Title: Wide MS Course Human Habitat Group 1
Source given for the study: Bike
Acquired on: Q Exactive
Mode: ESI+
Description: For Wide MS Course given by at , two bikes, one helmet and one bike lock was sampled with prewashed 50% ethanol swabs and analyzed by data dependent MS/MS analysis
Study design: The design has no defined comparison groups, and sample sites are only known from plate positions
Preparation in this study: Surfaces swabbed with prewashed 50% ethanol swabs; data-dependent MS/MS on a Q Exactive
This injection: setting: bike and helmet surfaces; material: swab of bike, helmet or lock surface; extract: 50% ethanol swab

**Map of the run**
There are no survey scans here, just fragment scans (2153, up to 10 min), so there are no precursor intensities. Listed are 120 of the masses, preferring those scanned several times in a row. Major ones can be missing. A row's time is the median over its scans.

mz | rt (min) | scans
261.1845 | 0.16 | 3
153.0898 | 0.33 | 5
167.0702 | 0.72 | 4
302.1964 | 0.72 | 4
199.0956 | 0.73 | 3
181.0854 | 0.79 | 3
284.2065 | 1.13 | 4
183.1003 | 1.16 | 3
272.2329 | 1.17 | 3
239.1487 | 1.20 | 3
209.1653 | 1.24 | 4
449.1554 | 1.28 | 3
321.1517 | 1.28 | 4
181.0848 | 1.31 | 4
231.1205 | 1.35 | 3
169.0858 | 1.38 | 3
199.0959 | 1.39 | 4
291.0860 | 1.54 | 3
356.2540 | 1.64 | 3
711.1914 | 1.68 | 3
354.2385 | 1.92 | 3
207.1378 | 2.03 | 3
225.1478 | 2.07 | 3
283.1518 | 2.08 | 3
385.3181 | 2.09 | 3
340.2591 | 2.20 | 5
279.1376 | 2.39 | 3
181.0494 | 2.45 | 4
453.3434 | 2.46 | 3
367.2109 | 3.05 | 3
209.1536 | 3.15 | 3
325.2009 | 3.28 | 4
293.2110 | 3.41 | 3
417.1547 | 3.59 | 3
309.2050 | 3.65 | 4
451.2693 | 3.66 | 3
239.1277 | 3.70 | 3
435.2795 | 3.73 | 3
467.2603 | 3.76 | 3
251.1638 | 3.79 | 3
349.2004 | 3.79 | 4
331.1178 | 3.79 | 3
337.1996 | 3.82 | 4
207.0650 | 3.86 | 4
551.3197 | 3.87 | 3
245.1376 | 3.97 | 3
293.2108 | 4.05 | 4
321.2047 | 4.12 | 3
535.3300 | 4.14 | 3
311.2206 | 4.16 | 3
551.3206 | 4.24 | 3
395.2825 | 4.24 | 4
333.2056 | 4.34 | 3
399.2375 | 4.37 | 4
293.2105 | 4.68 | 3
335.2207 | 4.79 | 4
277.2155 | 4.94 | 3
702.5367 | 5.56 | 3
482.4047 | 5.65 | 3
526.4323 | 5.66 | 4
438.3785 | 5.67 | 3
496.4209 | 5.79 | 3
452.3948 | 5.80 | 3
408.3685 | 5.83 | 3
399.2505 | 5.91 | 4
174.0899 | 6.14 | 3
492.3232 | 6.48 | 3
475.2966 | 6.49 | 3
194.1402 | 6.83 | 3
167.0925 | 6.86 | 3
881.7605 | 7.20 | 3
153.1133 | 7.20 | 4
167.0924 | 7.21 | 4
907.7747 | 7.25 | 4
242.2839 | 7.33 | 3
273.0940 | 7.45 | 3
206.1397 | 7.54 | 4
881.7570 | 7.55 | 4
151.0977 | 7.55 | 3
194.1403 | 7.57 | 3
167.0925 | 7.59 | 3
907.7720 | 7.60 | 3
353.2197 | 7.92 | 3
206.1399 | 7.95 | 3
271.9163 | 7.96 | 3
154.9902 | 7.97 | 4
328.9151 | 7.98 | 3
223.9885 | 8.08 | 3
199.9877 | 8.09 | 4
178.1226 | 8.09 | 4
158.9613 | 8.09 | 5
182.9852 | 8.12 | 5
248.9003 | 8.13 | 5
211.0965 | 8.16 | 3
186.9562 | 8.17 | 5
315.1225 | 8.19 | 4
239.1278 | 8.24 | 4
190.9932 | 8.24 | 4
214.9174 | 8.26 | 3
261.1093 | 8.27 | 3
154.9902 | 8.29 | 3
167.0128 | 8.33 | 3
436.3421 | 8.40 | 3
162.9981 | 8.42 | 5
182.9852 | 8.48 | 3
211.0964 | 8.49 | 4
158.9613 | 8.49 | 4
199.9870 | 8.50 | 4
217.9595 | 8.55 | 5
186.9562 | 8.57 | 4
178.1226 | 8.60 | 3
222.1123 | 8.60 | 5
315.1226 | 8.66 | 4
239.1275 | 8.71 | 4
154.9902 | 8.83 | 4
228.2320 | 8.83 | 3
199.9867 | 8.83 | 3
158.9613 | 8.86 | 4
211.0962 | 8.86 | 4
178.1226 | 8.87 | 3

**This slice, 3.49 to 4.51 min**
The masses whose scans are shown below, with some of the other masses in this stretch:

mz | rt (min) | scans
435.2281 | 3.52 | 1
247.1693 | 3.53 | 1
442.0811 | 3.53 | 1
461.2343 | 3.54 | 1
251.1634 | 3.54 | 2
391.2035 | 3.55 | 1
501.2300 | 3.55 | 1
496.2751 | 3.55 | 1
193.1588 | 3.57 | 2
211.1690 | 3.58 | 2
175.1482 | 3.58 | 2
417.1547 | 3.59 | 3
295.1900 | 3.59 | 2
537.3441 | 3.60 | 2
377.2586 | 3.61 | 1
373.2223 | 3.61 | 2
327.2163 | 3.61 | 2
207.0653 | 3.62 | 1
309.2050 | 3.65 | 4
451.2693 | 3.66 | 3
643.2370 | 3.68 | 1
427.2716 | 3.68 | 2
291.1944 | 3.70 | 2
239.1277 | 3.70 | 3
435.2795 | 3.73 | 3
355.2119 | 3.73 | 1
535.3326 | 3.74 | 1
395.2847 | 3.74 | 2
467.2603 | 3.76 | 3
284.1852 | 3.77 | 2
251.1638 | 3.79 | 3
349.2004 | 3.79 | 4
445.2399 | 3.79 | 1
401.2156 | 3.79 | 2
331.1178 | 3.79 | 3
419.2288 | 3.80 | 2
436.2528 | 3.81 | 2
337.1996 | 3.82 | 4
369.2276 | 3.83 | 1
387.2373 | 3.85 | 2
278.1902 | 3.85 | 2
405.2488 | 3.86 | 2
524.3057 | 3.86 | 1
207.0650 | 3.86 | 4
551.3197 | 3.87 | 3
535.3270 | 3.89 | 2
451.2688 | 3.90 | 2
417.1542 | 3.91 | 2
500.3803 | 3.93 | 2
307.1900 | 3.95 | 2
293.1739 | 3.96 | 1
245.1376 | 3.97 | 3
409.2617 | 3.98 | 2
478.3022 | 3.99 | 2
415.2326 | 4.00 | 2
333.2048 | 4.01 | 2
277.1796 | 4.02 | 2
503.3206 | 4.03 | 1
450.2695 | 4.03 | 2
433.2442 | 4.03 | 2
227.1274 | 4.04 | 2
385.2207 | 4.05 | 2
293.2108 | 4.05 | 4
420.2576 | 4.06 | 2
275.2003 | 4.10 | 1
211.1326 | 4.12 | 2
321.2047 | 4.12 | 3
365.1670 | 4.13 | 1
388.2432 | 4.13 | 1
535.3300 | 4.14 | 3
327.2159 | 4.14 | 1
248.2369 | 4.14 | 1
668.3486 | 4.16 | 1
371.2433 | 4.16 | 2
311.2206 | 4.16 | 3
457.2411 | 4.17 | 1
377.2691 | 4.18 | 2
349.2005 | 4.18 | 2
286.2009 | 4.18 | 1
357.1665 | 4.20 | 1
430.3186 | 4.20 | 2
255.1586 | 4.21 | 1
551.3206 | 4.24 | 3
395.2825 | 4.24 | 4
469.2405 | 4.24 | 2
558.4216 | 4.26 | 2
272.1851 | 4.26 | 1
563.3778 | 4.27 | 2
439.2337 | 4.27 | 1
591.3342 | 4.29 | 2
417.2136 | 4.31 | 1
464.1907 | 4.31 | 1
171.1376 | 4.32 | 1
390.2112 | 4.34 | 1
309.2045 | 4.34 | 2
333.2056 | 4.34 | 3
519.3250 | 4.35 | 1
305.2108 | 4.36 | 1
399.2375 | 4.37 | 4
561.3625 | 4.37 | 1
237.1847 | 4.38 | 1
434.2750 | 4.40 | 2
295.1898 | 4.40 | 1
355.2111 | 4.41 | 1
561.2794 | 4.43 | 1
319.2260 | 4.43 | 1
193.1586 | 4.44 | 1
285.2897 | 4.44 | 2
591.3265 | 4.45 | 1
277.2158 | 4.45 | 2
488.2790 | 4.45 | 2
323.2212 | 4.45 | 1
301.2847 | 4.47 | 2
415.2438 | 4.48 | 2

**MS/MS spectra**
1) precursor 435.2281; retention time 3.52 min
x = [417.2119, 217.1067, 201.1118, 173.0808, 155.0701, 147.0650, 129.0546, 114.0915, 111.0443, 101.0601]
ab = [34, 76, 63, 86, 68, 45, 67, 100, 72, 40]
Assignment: Fragments with one fitting formula: 129.0546 C6H9O3+, 114.0915 C6H12NO+, 111.0443 C6H7O2+, 101.0601 C5H9O2+. No confident formula. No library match.

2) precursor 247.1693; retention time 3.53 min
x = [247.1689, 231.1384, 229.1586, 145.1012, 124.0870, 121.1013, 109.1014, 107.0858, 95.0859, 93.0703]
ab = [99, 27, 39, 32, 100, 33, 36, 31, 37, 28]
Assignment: Composition C16H23O2+; not identified further. Estimated probability 1.00.
Assigned peaks: 93.0703 C7H9+; 95.0859 C7H11+; 107.0858 C8H11+; 109.1014 C8H13+; 121.1013 C9H13+; 145.1012 C11H13+; 229.1586 C16H21O+ (H2O lost); 231.1384 C15H19O2+ (CH4 lost); 247.1689 precursor

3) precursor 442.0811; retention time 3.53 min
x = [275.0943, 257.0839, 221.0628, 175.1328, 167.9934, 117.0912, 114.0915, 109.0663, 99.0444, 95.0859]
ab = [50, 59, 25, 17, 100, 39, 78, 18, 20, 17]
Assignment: Fragments with one fitting formula: 117.0912 C6H13O2+, 114.0915 C6H12NO+, 99.0444 C5H7O2+, 95.0859 C7H11+. Candidate ion formulas, none certain: C18H20NO10S+, score 0.15. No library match.

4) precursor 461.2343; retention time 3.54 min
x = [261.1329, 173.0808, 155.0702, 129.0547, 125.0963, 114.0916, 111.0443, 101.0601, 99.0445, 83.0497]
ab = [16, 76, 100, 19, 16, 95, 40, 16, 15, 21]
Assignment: Fragments with one fitting formula: 155.0702 C8H11O3+, 129.0547 C6H9O3+, 114.0916 C6H12NO+, 111.0443 C6H7O2+, 101.0601 C5H9O2+, 99.0445 C5H7O2+, 83.0497 C5H7O+. No confident formula. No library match.

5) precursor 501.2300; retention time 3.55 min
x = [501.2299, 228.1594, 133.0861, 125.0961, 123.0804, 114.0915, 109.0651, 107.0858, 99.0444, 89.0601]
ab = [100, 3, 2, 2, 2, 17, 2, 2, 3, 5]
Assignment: Fragments with one fitting formula: 133.0861 C6H13O3+, 114.0915 C6H12NO+, 109.0651 C7H9O+, 107.0858 C8H11+, 99.0444 C5H7O2+, 89.0601 C4H9O2+. Candidate ion formulas, none certain: C19H37N2O13+, score 0.14. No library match.

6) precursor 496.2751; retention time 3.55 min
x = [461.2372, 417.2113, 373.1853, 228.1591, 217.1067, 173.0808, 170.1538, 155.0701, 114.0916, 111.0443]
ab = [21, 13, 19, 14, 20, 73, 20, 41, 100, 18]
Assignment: Fragments with one fitting formula: 114.0916 C6H12NO+, 111.0443 C6H7O2+. No confident formula. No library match.

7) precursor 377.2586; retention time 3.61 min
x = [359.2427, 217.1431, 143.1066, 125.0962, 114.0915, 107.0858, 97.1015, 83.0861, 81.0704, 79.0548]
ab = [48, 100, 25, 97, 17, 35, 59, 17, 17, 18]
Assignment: Fragments with one fitting formula: 143.1066 C8H15O2+, 114.0915 C6H12NO+, 107.0858 C8H11+, 97.1015 C7H13+, 83.0861 C6H11+, 81.0704 C6H9+, 79.0548 C6H7+. No confident formula. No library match.

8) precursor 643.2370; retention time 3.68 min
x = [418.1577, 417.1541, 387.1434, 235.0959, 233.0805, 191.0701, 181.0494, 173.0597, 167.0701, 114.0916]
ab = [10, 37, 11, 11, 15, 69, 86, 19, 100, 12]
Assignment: C33H39O13+; most likely C33H38O13 as [M+H]+. No structure assigned. Estimated probability 0.90.
Assigned peaks: 167.0701 C9H11O3+; 173.0597 C11H9O2+; 181.0494 C9H9O4+; 191.0701 C11H11O3+; 233.0805 C13H13O4+; 235.0959 C13H15O4+; 387.1434 C21H23O7+; 417.1541 C22H25O8+

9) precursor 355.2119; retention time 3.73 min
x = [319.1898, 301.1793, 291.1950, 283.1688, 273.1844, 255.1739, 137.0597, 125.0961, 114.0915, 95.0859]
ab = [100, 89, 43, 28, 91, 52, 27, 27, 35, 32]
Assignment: Fragments with one fitting formula: 114.0915 C6H12NO+, 95.0859 C7H11+. No confident formula. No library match.

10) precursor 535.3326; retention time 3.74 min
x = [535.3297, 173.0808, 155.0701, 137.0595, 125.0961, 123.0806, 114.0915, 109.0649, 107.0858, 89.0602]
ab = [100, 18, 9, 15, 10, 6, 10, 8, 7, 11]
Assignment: Fragments with one fitting formula: 114.0915 C6H12NO+, 109.0649 C7H9O+, 107.0858 C8H11+, 89.0602 C4H9O2+. Candidate ion formulas, none certain: C24H47N4O9+, score 0.18. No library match.

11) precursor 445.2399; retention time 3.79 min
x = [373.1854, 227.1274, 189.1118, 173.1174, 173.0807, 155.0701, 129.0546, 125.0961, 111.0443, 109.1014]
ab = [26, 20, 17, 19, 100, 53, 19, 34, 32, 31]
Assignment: Ion formula probably C20H38NaO9+. Another ion of the same compound would help confirm this. Estimated probability 0.58.
Assigned peaks: 109.1014 C8H13+; 111.0443 C6H7O2+; 129.0546 C6H9O3+; 155.0701 C8H11O3+; 173.0807 C8H13O4+; 173.1174 C9H17O3+; 189.1118 C9H17O4+; 227.1274 C12H19O4+

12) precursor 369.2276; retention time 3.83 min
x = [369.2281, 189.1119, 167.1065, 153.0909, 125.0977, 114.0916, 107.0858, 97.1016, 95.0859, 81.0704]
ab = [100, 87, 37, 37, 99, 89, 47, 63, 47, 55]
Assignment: Composition C20H33O6+; not identified further. Estimated probability 1.00.
Assigned peaks: 81.0704 C6H9+; 95.0859 C7H11+; 97.1016 C7H13+; 107.0858 C8H11+; 153.0909 C9H13O2+; 167.1065 C10H15O2+; 189.1119 C9H17O4+; 369.2281 precursor

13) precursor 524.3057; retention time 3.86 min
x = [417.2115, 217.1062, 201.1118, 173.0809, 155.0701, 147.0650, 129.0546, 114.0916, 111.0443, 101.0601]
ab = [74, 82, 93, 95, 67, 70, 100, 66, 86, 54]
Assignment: Fragments with one fitting formula: 129.0546 C6H9O3+, 114.0916 C6H12NO+, 111.0443 C6H7O2+, 101.0601 C5H9O2+. No confident formula. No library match.

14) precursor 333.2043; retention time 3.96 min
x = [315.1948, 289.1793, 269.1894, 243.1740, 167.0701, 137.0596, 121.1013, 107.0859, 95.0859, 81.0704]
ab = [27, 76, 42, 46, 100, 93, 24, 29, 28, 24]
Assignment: Precursor loses H2O to 315.1948, CH2O2 + H2O to 269.1894. Fragments with one fitting formula: 121.1013 C9H13+, 107.0859 C8H11+, 95.0859 C7H11+, 81.0704 C6H9+. No confident formula. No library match.

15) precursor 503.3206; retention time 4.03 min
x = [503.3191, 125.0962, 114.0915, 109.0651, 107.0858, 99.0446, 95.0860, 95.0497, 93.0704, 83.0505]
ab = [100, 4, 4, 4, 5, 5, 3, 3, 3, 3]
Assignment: Fragments with one fitting formula: 114.0915 C6H12NO+, 109.0651 C7H9O+, 107.0858 C8H11+, 99.0446 C5H7O2+, 95.0860 C7H11+, 95.0497 C6H7O+, 93.0704 C7H9+. No confident formula. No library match.

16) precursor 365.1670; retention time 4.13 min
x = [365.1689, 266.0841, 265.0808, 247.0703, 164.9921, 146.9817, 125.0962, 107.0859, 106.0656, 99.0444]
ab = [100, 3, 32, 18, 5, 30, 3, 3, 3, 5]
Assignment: Fragments with one fitting formula: 107.0859 C8H11+, 106.0656 C7H8N+, 99.0444 C5H7O2+. No confident formula. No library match.

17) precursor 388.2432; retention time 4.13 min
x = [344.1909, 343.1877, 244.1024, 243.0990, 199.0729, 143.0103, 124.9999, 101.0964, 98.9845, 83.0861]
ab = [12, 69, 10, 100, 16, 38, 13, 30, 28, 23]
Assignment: C16H39NO7P+; most likely C16H35O7P as [M+NH4]+. No structure assigned. Estimated probability 0.79.
Assigned peaks: 83.0861 C6H11+; 98.9845 H4O4P+; 101.0964 C6H13O+; 124.9999 C2H6O4P+; 143.0103 C2H8O5P+; 199.0729 C6H16O5P+; 243.0990 C8H20O6P+; 343.1877 C14H32O7P+ (C2H7N lost)

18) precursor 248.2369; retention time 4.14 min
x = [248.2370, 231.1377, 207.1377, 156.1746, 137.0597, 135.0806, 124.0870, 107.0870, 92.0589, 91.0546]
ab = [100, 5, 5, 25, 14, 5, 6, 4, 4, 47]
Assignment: Fragments with one fitting formula: 156.1746 C10H22N+, 91.0546 C7H7+. Candidate ion formulas, none certain: C17H30N+, score 0.36. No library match.

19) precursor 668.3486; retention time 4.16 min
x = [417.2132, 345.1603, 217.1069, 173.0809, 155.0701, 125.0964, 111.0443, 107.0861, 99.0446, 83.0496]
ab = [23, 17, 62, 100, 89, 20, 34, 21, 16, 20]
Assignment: C30H54NO15+; most likely C30H50O15 as [M+NH4]+. No structure assigned. Estimated probability 0.82.
Assigned peaks: 83.0496 C5H7O+; 99.0446 C5H7O2+; 107.0861 C8H11+; 111.0443 C6H7O2+; 155.0701 C8H11O3+; 173.0809 C8H13O4+; 217.1069 C10H17O5+; 417.2132 C20H33O9+

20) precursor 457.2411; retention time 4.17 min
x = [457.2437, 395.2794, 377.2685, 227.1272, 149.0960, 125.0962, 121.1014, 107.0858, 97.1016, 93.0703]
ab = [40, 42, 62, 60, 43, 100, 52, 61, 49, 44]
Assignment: Ion formula probably C21H38NaO9+. Another ion of the same compound would help confirm this. Estimated probability 0.55.
Assigned peaks: 93.0703 C7H9+; 97.1016 C7H13+; 107.0858 C8H11+; 121.1014 C9H13+; 149.0960 C10H13O+; 227.1272 C12H19O4+; 457.2437 precursor

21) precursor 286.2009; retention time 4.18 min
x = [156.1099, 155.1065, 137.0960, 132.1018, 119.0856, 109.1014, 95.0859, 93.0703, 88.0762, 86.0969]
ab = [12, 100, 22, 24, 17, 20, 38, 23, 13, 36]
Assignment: Composition C15H28NO4+; not identified further. Estimated probability 1.00. Likely class: Carboxylic acids and derivatives.
Assigned peaks: 86.0969 C5H12N+; 88.0762 C4H10NO+; 93.0703 C7H9+; 95.0859 C7H11+; 109.1014 C8H13+; 119.0856 C9H11+; 132.1018 C6H14NO2+; 137.0960 C9H13O+; 155.1065 C9H15O2+

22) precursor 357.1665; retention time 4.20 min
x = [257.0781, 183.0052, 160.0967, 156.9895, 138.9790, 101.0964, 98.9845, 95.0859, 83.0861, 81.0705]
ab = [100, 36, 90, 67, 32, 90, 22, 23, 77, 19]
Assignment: C14H30O8P+; most likely C14H29O8P as [M+H]+. No structure assigned. This scan alone may not settle the call. Estimated probability 0.75.
Assigned peaks: 81.0705 C6H9+; 83.0861 C6H11+; 95.0859 C7H11+; 98.9845 H4O4P+; 101.0964 C6H13O+; 138.9790 C2H4O5P+; 156.9895 C2H6O6P+; 183.0052 C4H8O6P+; 257.0781 C8H18O7P+

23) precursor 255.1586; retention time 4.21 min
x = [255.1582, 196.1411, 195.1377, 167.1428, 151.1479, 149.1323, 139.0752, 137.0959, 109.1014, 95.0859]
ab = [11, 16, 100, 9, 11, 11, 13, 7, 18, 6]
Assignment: Composition C14H23O4+; not identified further. Estimated probability 0.99.
Assigned peaks: 95.0859 C7H11+; 109.1014 C8H13+; 137.0959 C9H13O+; 139.0752 C8H11O2+; 149.1323 C11H17+; 151.1479 C11H19+; 167.1428 C11H19O+ (C3H4O3 lost); 195.1377 C12H19O2+ (C2H4O2 lost); 255.1582 precursor

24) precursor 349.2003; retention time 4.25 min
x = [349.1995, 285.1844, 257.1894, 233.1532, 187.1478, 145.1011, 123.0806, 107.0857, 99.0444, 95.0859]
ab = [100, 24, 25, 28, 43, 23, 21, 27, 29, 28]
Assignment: Composition C20H29O5+; not identified further. Estimated probability 1.00.
Assigned peaks: 95.0859 C7H11+; 99.0444 C5H7O2+; 107.0857 C8H11+; 145.1011 C11H13+; 187.1478 C14H19+; 233.1532 C15H21O2+; 257.1894 C18H25O+ (C2H4O4 lost); 285.1844 C19H25O2+ (CH2O2 + H2O lost); 349.1995 precursor

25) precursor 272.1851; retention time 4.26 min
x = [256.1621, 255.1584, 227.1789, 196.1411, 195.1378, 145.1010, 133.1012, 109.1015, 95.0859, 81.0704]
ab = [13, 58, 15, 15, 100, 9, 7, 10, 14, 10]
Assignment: Composition C14H26NO4+; not identified further. Estimated probability 1.00.
Assigned peaks: 81.0704 C6H9+; 95.0859 C7H11+; 109.1015 C8H13+; 133.1012 C10H13+; 145.1010 C11H13+; 195.1378 C12H19O2+ (C2H7NO2 lost); 255.1584 C14H23O4+ (NH3 lost)

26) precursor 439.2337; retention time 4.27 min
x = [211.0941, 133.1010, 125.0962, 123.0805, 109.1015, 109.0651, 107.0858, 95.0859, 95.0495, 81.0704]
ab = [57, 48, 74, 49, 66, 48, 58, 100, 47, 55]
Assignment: Fragments with one fitting formula: 133.1010 C10H13+, 109.1015 C8H13+, 109.0651 C7H9O+, 107.0858 C8H11+, 95.0859 C7H11+, 95.0495 C6H7O+, 81.0704 C6H9+. Candidate ion formulas, none certain: C24H31N4O4+, score 0.48. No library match.

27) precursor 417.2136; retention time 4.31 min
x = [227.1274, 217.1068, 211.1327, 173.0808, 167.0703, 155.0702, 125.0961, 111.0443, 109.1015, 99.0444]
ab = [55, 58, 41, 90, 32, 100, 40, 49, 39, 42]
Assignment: Fragments with one fitting formula: 155.0702 C8H11O3+, 111.0443 C6H7O2+, 109.1015 C8H13+, 99.0444 C5H7O2+. No confident formula. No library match.

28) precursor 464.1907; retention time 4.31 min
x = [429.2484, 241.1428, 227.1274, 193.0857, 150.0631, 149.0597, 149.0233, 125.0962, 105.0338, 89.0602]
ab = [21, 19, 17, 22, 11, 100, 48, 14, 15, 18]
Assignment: C23H30NO9+; most likely C23H26O9 as [M+NH4]+. No structure assigned. Estimated probability 0.78.
Assigned peaks: 89.0602 C4H9O2+; 105.0338 C7H5O+; 149.0233 C8H5O3+; 149.0597 C9H9O2+; 193.0857 C11H13O3+; 227.1274 C12H19O4+; 241.1428 C13H21O4+

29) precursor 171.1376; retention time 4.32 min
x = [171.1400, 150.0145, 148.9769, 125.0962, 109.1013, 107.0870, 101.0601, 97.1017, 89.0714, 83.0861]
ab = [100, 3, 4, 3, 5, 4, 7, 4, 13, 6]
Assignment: Fragments with one fitting formula: 109.1013 C8H13+, 101.0601 C5H9O2+, 97.1017 C7H13+, 83.0861 C6H11+. No confident formula. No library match.

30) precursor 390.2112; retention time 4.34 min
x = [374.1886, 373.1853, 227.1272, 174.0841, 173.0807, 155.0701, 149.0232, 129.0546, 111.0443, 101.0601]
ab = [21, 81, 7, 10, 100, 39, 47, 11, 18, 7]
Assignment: C18H32NO8+; most likely C18H28O8 as [M+NH4]+. No structure assigned. Estimated probability 0.95.
Assigned peaks: 101.0601 C5H9O2+; 111.0443 C6H7O2+; 129.0546 C6H9O3+; 149.0232 C8H5O3+; 155.0701 C8H11O3+; 173.0807 C8H13O4+; 227.1272 C12H19O4+; 373.1853 C18H29O8+ (NH3 lost)

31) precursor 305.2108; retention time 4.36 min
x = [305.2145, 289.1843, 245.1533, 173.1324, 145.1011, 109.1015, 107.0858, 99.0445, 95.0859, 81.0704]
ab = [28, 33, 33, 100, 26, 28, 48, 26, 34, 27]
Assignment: Composition C19H29O3+; not identified further. Estimated probability 1.00.
Assigned peaks: 81.0704 C6H9+; 95.0859 C7H11+; 99.0445 C5H7O2+; 107.0858 C8H11+; 109.1015 C8H13+; 145.1011 C11H13+; 173.1324 C13H17+; 245.1533 C16H21O2+ (C3H8O lost); 305.2145 precursor

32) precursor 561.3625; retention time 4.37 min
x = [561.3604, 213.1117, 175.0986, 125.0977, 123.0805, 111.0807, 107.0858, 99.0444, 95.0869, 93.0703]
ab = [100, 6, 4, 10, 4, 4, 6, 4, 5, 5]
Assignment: Fragments with one fitting formula: 111.0807 C7H11O+, 107.0858 C8H11+, 99.0444 C5H7O2+, 93.0703 C7H9+. No confident formula. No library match.

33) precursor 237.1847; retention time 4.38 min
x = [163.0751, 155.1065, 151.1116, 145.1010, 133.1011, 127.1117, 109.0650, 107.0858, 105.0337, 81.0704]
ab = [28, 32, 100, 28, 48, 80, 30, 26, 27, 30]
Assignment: Composition C15H25O2+; not identified further. Estimated probability 1.00.
Assigned peaks: 81.0704 C6H9+; 105.0337 C7H5O+; 107.0858 C8H11+; 109.0650 C7H9O+; 127.1117 C8H15O+; 133.1011 C10H13+; 151.1116 C10H15O+ (C5H10O lost); 155.1065 C9H15O2+ (C6H10 lost)

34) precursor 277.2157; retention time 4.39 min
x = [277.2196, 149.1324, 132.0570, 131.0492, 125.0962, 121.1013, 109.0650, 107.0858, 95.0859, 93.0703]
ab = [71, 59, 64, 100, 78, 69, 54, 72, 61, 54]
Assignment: Composition C18H29O2+; not identified further. Estimated probability 1.00.
Assigned peaks: 93.0703 C7H9+; 95.0859 C7H11+; 107.0858 C8H11+; 109.0650 C7H9O+; 121.1013 C9H13+; 131.0492 C9H7O+; 132.0570 C9H8O+•; 149.1324 C11H17+; 277.2196 precursor

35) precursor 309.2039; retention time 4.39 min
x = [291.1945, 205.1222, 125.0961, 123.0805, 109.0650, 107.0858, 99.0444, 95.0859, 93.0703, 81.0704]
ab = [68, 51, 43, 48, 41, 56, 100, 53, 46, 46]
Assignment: Composition C18H29O4+; not identified further. Estimated probability 1.00.
Assigned peaks: 81.0704 C6H9+; 93.0703 C7H9+; 95.0859 C7H11+; 99.0444 C5H7O2+; 107.0858 C8H11+; 109.0650 C7H9O+; 205.1222 C13H17O2+; 291.1945 C18H27O3+ (H2O lost)

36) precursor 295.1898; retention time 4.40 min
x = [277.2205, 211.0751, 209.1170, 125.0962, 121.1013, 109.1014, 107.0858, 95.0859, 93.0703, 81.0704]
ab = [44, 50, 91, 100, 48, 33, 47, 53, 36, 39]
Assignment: C17H27O4+; most likely C17H26O4 as [M+H]+. No structure assigned. Estimated probability 0.80.
Assigned peaks: 81.0704 C6H9+; 93.0703 C7H9+; 95.0859 C7H11+; 107.0858 C8H11+; 109.1014 C8H13+; 121.1013 C9H13+; 209.1170 C12H17O3+ (C5H10O lost)

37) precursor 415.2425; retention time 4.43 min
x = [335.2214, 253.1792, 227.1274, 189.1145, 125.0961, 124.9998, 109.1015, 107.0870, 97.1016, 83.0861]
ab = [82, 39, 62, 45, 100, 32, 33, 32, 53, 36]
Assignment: Fragments with one fitting formula: 109.1015 C8H13+, 97.1016 C7H13+, 83.0861 C6H11+. No confident formula. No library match.

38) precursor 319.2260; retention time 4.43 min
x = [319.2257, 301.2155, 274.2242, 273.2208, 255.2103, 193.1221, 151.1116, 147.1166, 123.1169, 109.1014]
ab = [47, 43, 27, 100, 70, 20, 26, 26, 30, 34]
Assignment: Composition C20H31O3+; not identified further. Estimated probability 1.00.
Assigned peaks: 109.1014 C8H13+; 123.1169 C9H15+; 147.1166 C11H15+; 151.1116 C10H15O+; 193.1221 C12H17O2+; 255.2103 C19H27+ (CH2O2 + H2O lost); 273.2208 C19H29O+ (CH2O2 lost); 301.2155 C20H29O2+ (H2O lost); 319.2257 precursor

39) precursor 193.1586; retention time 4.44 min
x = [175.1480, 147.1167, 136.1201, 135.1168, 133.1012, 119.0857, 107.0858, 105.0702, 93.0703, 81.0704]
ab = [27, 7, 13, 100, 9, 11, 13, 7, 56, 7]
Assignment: Composition C13H21O+; not identified further. Estimated probability 1.00.
Assigned peaks: 81.0704 C6H9+; 93.0703 C7H9+; 105.0702 C8H9+ (C5H12O lost); 107.0858 C8H11+ (C5H10O lost); 119.0857 C9H11+ (C4H10O lost); 133.1012 C10H13+ (C3H8O lost); 135.1168 C10H15+ (C3H6O lost); 147.1167 C11H15+ (C2H6O lost); 175.1480 C13H19+ (H2O lost)

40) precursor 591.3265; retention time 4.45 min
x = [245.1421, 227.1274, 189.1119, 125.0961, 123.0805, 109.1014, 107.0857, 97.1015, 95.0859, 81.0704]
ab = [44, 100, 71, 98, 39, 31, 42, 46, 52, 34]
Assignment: Fragments with one fitting formula: 109.1014 C8H13+, 107.0857 C8H11+, 97.1015 C7H13+, 95.0859 C7H11+, 81.0704 C6H9+. Candidate ion formulas, none certain: C31H47N2O9+, score 0.21. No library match.

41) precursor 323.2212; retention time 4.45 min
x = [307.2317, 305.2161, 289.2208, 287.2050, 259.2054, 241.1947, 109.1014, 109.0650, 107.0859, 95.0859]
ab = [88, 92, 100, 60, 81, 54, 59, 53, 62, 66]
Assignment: C19H31O4+; most likely C19H30O4 as [M+H]+. No structure assigned. Estimated probability 0.84.
Assigned peaks: 95.0859 C7H11+; 107.0859 C8H11+; 109.0650 C7H9O+; 109.1014 C8H13+; 241.1947 C18H25+; 259.2054 C18H27O+ (CH2O2 + H2O lost)

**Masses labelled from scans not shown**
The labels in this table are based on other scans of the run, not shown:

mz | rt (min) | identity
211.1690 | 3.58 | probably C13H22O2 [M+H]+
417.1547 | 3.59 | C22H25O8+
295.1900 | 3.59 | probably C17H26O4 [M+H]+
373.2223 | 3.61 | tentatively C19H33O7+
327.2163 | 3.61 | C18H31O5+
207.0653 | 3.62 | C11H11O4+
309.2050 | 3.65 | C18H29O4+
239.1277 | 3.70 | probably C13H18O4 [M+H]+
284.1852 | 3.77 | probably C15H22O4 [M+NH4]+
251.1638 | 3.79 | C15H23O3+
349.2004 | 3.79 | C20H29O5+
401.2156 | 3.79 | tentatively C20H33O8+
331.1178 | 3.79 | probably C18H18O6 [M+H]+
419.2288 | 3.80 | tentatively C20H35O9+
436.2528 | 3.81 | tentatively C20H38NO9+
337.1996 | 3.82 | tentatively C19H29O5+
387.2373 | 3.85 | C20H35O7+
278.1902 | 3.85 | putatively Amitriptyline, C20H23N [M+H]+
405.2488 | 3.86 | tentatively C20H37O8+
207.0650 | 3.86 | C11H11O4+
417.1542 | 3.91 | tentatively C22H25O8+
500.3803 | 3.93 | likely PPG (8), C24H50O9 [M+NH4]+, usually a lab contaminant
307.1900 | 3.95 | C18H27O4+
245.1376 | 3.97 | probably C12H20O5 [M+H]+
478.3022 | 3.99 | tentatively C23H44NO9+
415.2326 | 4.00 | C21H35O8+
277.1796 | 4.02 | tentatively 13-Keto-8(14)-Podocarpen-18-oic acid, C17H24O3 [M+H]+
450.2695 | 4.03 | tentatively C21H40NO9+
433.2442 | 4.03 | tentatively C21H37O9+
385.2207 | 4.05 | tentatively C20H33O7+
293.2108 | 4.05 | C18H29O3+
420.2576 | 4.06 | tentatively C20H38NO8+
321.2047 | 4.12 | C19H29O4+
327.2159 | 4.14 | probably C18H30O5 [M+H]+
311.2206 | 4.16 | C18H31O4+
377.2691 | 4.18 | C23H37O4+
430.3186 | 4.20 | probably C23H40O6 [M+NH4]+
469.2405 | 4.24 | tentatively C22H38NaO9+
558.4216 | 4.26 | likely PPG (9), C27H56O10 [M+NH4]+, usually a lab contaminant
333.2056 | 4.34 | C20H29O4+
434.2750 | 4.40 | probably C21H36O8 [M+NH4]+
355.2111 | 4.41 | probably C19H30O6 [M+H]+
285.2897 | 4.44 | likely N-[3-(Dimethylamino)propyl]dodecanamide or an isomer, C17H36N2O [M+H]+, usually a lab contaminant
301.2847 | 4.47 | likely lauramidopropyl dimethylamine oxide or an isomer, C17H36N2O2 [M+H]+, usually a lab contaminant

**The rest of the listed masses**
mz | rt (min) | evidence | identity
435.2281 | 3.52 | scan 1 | not assigned
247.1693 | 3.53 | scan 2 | C16H23O2+
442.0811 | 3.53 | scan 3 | not assigned
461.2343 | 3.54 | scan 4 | not assigned
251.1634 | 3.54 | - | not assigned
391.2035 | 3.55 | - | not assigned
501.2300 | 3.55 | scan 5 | not assigned
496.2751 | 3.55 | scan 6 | not assigned
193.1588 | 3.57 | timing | probably [M+H-H2O]+ of the molecule that gives 211.1690 (C13H22O2)
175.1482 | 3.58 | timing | probably [M+H-2H2O]+ of the molecule that gives 211.1690 (C13H22O2)
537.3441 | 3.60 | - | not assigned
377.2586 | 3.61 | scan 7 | not assigned
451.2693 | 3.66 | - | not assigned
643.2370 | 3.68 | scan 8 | probably C33H38O13 [M+H]+
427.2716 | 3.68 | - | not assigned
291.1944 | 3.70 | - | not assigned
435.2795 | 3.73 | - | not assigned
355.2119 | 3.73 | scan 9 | not assigned
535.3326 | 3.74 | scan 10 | not assigned
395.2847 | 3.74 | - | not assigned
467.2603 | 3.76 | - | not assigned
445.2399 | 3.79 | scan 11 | tentatively C20H38NaO9+
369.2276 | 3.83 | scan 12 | C20H33O6+
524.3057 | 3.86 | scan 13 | not assigned
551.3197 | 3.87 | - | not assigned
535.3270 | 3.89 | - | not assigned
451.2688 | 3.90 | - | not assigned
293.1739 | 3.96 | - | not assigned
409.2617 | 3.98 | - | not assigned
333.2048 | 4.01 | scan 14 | not assigned
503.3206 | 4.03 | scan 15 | not assigned
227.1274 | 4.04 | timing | probably [M+H-H2O]+ of the molecule that gives 245.1376 (C12H20O5)
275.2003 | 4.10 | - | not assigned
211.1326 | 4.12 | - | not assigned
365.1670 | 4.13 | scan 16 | not assigned
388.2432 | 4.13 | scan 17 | probably C16H35O7P [M+NH4]+
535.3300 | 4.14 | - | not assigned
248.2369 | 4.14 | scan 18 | not assigned
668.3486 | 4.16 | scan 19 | probably C30H50O15 [M+NH4]+
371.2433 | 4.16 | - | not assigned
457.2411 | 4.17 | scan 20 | tentatively C21H38NaO9+
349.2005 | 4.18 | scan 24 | C20H29O5+
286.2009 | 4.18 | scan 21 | C15H28NO4+
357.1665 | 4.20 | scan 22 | probably C14H29O8P [M+H]+
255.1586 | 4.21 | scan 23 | C14H23O4+
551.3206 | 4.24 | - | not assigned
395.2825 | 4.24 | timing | probably [M+H-H2O]+ of the molecule that gives 430.3186 (C23H40O6)
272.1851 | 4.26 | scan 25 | C14H26NO4+
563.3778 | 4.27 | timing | probably [M+Na]+ of the molecule that gives 558.4216 (likely PPG (9)), usually a lab contaminant
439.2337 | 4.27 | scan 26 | not assigned
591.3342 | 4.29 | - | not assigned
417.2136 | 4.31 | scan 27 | not assigned
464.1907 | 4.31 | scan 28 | probably C23H26O9 [M+NH4]+
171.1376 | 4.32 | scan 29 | not assigned
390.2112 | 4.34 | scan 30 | probably C18H28O8 [M+NH4]+
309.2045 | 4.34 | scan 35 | C18H29O4+
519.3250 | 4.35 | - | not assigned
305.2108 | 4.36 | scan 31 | C19H29O3+
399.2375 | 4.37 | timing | probably [M+H-H2O]+ of the molecule that gives 434.2750 (C21H36O8)
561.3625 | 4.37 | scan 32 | not assigned
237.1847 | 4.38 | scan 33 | C15H25O2+
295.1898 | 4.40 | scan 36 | probably C17H26O4 [M+H]+
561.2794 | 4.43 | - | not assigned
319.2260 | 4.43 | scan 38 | C20H31O3+
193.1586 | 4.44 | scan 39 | C13H21O+
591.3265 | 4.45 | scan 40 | not assigned
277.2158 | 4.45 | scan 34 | C18H29O2+
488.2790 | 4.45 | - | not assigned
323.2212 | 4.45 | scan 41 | probably C19H30O4 [M+H]+
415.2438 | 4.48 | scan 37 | not assigned

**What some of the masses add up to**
- At 3.58 min, 3 masses probably come from one molecule, C13H22O2: 211.1690 [M+H]+, 193.1588 [M+H-H2O]+ and 175.1482 [M+H-2H2O]+.
- At 3.97 min, 2 masses probably come from one molecule, C12H20O5: 245.1376 [M+H]+ and 227.1274 [M+H-H2O]+.
- At 4.20 min, 2 masses probably come from one molecule, C23H40O6: 430.3186 [M+NH4]+ and 395.2825 [M+H-H2O]+.
- At 4.26 min, 2 masses probably come from one molecule, likely PPG (9) (C27H56O10), usually a lab contaminant: 558.4216 [M+NH4]+ and 563.3778 [M+Na]+.
- At 4.40 min, 2 masses probably come from one molecule, C21H36O8: 434.2750 [M+NH4]+ and 399.2375 [M+H-H2O]+.